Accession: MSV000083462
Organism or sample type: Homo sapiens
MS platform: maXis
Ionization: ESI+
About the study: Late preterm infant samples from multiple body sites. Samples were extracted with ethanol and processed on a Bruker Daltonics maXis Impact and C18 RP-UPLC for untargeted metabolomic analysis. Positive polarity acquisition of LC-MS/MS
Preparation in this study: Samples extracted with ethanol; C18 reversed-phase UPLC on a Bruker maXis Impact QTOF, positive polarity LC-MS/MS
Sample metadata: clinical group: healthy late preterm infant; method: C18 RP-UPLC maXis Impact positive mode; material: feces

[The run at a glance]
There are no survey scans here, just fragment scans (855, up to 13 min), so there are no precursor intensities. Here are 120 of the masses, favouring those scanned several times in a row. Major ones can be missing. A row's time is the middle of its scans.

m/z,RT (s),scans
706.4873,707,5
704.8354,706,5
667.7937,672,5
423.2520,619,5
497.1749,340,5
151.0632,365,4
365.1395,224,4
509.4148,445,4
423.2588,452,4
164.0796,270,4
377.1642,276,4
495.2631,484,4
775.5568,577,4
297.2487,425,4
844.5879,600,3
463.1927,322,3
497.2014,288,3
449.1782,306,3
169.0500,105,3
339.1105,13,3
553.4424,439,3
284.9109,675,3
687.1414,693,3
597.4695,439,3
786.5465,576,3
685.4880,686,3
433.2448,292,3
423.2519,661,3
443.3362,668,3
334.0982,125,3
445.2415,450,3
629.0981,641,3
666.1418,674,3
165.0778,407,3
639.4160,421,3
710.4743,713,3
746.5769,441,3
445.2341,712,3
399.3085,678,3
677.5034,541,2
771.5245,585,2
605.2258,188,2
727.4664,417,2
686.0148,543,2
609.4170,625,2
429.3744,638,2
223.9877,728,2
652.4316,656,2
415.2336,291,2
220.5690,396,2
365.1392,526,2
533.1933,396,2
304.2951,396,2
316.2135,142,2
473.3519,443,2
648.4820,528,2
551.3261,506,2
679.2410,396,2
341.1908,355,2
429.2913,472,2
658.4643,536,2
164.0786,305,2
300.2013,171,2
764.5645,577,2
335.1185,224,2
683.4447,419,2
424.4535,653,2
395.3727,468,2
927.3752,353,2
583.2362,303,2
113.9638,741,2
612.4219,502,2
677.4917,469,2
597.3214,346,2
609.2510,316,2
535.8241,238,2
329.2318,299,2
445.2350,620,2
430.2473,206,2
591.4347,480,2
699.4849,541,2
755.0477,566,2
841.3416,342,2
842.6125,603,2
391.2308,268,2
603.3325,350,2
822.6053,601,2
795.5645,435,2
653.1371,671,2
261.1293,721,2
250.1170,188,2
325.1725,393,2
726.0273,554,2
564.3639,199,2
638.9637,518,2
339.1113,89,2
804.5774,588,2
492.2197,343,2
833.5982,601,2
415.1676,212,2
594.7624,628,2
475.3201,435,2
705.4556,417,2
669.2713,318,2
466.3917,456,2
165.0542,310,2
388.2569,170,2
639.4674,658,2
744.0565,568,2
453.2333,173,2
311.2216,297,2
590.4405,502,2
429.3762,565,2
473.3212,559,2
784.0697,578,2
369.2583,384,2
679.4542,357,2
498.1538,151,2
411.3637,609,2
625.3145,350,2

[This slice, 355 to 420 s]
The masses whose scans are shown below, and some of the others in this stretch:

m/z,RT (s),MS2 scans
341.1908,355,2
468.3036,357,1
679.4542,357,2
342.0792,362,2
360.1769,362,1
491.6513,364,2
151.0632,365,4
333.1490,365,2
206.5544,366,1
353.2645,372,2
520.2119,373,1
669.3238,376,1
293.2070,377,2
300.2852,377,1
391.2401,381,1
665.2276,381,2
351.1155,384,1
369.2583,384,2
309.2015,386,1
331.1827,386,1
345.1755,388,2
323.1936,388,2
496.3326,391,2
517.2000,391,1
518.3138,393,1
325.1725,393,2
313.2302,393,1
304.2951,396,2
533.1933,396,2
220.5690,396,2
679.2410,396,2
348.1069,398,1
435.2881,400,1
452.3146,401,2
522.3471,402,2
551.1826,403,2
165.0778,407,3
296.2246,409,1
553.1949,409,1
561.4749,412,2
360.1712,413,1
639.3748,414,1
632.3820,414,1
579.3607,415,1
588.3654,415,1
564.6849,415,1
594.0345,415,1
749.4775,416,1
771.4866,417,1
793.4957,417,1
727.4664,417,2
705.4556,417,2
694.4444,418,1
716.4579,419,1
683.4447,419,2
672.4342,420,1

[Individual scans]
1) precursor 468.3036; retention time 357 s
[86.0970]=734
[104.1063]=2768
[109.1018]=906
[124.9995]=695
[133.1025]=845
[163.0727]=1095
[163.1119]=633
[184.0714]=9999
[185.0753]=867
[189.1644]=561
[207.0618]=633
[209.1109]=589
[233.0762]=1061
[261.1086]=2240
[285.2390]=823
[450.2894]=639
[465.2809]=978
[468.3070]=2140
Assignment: Tentative composition C22H47NO7P+. A better scan would help confirm this.
Assigned peaks: 468.3070 C22H47NO7P+ precursor; 261.1086 C8H22O7P+; 233.0762 C6H18O7P+; 189.1644 C14H21+; 184.0714 C5H15NO4P+; 163.1119 C11H15O+; 133.1025 C10H13+; 124.9995 C2H6O4P+; 109.1018 C8H13+; 104.1063 C5H14NO+; 86.0970 C5H12N+

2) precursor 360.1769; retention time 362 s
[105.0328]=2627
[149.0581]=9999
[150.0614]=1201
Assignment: Tentative composition C20H26NO5+. A better scan would help confirm this.
Assigned peaks: 149.0581 C9H9O2+; 105.0328 C7H5O+

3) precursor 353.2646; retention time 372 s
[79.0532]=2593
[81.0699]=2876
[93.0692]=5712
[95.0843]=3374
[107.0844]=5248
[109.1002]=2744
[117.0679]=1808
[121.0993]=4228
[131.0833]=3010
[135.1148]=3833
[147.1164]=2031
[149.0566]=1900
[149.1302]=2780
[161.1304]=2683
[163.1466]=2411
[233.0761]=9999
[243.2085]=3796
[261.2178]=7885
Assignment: Tentative composition C21H37O4+. A better scan would help confirm this. Some main peaks are unassigned, so the spectrum may be mixed.

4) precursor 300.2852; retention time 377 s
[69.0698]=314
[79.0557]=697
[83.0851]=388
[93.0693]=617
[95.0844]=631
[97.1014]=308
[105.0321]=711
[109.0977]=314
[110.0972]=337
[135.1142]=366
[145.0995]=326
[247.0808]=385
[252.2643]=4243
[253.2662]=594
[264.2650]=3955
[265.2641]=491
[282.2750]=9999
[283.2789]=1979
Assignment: Neutral losses: H2O to 282.2750, 2 H2O to 264.2650. Fragments with one fitting formula: 79.0557 C6H7+. No formula scored well. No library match.

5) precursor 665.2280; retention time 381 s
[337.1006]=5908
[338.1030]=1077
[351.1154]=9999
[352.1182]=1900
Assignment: Formula candidates: C28H41O18+ 0.37; C35H37O13+ 0.08. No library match.

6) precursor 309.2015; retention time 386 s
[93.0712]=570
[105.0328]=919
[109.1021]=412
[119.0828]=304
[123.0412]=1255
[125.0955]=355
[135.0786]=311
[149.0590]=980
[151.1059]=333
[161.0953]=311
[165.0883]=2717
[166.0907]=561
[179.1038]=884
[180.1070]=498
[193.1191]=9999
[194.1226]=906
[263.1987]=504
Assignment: Fragments with one fitting formula: 93.0712 C7H9+. Formula candidates: C13H29N2O6+ 0.22. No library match.

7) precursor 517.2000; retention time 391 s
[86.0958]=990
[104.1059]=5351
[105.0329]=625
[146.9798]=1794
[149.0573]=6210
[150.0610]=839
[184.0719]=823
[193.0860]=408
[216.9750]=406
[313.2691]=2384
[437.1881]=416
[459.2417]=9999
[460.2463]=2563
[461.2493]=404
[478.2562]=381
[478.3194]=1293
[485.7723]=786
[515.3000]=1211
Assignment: Fragments with one fitting formula: 104.1059 C5H14NO+, 86.0958 C5H12N+. Possible markers: 104.1059 (choline). No formula scored well. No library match.

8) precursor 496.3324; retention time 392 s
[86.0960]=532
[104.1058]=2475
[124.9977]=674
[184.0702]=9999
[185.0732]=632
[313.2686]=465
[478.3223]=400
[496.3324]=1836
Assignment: Fragments with one fitting formula: 104.1058 C5H14NO+, 86.0960 C5H12N+. Possible markers: 104.1058 (choline). No formula scored well. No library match.

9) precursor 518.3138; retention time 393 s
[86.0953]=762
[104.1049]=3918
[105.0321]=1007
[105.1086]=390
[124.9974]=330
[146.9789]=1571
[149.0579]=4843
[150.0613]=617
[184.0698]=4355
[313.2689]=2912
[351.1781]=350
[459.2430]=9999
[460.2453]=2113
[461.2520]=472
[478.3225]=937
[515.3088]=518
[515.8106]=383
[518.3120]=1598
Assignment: Neutral losses: C3H9N to 459.2430. Fragments with one fitting formula: 86.0953 C5H12N+. No formula scored well. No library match.

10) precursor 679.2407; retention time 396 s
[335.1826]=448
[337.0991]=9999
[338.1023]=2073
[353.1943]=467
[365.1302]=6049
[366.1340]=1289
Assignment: Formula candidates: C36H39O13+ 0.17; C29H43O18+ 0.14. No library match.

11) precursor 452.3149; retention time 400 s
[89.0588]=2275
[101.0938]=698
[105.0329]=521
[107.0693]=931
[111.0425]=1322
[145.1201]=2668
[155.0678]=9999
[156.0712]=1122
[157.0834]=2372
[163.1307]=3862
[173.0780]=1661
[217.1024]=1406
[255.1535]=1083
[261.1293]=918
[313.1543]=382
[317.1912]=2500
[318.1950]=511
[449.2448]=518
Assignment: Fragments with one fitting formula: 107.0693 C4H11O3+, 89.0588 C4H9O2+. Possible markers: 89.0588 (polyethylene glycol unit). No formula scored well. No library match.

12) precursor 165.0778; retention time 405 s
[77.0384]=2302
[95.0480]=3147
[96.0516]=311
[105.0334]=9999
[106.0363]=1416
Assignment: Formula candidates: C7H9N4O+ 0.72. Top candidate: [M+H]+ of C7H8N4O. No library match.

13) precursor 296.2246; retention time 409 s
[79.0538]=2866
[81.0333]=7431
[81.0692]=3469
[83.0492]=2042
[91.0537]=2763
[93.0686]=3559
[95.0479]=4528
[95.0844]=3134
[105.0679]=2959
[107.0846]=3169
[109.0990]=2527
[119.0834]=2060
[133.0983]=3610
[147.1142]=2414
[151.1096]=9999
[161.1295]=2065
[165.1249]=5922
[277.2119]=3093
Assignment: Tentative composition C17H30NO3+. A better scan would help confirm this. Some main peaks are unassigned, so the spectrum may be mixed.

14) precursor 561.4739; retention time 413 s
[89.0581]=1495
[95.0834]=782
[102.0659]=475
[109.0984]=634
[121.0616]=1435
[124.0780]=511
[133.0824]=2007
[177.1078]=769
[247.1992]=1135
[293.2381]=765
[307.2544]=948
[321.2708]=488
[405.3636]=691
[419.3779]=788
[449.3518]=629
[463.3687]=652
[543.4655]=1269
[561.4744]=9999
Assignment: Neutral losses: H2O to 543.4655. Fragments with one fitting formula: 89.0581 C4H9O2+. Possible markers: 89.0581 (polyethylene glycol unit). No formula scored well. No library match.

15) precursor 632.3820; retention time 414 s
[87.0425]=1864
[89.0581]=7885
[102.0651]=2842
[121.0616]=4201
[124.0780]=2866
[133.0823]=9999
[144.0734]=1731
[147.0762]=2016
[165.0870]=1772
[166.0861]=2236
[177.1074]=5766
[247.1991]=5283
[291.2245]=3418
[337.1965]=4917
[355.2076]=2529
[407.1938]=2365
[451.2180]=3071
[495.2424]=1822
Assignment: Fragments with one fitting formula: 89.0581 C4H9O2+, 87.0425 C4H7O2+. Possible markers: 89.0581 (polyethylene glycol unit). No formula scored well. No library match.

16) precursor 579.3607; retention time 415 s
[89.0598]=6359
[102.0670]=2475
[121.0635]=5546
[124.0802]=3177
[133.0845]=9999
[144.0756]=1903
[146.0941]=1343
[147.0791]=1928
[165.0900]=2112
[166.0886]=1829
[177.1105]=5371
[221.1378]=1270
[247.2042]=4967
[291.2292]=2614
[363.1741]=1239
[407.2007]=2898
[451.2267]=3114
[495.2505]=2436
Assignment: Fragments with one fitting formula: 89.0598 C4H9O2+. Possible markers: 89.0598 (polyethylene glycol unit). No formula scored well. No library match.

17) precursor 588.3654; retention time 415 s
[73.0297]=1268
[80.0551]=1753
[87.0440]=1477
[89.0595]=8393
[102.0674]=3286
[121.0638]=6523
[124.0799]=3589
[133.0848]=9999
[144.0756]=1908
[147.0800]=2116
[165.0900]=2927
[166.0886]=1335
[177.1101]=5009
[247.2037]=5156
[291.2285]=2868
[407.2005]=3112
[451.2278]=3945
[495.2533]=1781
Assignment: Fragments with one fitting formula: 89.0595 C4H9O2+, 87.0440 C4H7O2+, 73.0297 C3H5O2+. Possible markers: 89.0595 (polyethylene glycol unit). No formula scored well. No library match.

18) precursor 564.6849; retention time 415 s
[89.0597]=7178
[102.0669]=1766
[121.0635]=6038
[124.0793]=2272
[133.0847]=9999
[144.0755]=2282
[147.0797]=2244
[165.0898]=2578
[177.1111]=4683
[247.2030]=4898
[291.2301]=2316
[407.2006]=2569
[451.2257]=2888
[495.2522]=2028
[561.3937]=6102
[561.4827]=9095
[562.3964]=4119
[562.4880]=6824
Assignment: Fragments with one fitting formula: 89.0597 C4H9O2+. Possible markers: 89.0597 (polyethylene glycol unit). No formula scored well. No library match.

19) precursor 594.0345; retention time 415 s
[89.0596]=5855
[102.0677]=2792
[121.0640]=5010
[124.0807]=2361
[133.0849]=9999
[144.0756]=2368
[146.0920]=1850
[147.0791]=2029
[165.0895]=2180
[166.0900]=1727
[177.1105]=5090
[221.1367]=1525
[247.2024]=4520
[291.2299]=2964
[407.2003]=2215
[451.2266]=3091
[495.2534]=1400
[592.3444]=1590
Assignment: Fragments with one fitting formula: 89.0596 C4H9O2+. Possible markers: 89.0596 (polyethylene glycol unit). No formula scored well. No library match.

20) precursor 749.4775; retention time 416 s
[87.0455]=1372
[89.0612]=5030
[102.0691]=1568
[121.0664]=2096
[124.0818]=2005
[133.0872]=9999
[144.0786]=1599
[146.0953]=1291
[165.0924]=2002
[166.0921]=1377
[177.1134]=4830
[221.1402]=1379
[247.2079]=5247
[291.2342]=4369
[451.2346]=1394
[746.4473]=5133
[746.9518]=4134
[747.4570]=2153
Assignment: Fragments with one fitting formula: 89.0612 C4H9O2+, 87.0455 C4H7O2+. Possible markers: 89.0612 (polyethylene glycol unit). No formula scored well. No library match.

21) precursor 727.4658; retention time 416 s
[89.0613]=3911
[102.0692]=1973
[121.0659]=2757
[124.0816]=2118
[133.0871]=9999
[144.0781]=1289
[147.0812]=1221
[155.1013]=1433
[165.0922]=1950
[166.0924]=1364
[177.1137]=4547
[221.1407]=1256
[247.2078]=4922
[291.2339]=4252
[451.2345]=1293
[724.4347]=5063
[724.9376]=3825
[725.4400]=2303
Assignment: Fragments with one fitting formula: 89.0613 C4H9O2+. Possible markers: 89.0613 (polyethylene glycol unit). No formula scored well. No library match.

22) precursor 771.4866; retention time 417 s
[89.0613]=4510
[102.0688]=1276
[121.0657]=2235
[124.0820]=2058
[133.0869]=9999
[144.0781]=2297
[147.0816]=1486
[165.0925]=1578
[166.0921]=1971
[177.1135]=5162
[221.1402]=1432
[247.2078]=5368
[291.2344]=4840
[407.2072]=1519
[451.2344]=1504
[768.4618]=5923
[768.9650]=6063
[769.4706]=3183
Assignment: Fragments with one fitting formula: 89.0613 C4H9O2+. Possible markers: 89.0613 (polyethylene glycol unit). No formula scored well. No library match.

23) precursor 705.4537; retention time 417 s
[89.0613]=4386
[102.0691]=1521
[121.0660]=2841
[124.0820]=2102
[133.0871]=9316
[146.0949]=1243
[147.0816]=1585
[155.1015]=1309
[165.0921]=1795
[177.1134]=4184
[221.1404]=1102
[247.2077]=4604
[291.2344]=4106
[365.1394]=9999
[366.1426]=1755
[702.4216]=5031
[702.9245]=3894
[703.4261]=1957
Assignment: Fragments with one fitting formula: 89.0613 C4H9O2+. Possible markers: 89.0613 (polyethylene glycol unit). No formula scored well. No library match.

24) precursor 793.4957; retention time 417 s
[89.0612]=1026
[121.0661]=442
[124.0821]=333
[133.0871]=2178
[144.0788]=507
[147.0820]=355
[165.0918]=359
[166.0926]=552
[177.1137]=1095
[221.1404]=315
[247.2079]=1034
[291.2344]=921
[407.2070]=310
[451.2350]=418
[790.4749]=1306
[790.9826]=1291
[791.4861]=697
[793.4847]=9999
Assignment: Fragments with one fitting formula: 89.0612 C4H9O2+. Possible markers: 89.0612 (polyethylene glycol unit). No formula scored well. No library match.

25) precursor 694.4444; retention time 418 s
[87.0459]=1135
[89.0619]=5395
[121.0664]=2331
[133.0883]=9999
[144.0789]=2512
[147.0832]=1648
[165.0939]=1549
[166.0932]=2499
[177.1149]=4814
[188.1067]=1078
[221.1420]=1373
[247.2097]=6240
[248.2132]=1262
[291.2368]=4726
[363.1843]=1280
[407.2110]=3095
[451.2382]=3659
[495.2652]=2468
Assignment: Fragments with one fitting formula: 87.0459 C4H7O2+. No formula scored well. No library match.

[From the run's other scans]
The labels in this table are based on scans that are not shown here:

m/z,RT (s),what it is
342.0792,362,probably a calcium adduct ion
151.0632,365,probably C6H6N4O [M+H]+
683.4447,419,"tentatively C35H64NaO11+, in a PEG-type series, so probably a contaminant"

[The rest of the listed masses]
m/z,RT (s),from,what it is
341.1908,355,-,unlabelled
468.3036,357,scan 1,tentatively C22H47NO7P+
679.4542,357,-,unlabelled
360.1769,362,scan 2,tentatively C20H26NO5+
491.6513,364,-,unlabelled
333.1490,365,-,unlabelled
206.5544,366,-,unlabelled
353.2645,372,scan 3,tentatively C21H37O4+ (the spectrum may be mixed)
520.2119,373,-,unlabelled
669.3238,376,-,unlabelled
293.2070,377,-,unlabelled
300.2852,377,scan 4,unlabelled
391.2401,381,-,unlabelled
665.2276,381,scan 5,unlabelled
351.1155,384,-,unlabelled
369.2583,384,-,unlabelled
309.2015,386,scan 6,unlabelled
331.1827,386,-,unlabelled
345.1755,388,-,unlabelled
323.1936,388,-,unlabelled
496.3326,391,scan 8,unlabelled
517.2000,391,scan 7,unlabelled
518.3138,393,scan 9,unlabelled
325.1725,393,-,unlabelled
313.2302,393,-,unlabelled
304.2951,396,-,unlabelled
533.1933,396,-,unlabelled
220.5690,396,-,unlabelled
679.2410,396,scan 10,unlabelled
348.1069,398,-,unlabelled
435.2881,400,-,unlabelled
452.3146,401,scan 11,unlabelled
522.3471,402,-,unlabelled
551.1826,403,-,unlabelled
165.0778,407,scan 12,unlabelled
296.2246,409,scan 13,tentatively C17H30NO3+ (the spectrum may be mixed)
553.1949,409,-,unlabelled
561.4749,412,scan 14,unlabelled
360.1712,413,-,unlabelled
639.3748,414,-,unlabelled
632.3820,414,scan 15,unlabelled
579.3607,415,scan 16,unlabelled
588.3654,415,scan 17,unlabelled
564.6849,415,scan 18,unlabelled
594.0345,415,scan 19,unlabelled
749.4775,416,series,"likely a PEG-type polymer or detergent, one of a series 44.026 Da apart in neutral mass"
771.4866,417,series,"likely a PEG-type polymer or detergent, one of a series 44.026 Da apart in neutral mass"
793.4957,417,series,"likely a PEG-type polymer or detergent, one of a series 44.026 Da apart in neutral mass"
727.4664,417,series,"likely a PEG-type polymer or detergent, one of a series 44.026 Da apart in neutral mass"
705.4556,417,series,"likely a PEG-type polymer or detergent, one of a series 44.026 Da apart in neutral mass"
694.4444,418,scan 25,unlabelled
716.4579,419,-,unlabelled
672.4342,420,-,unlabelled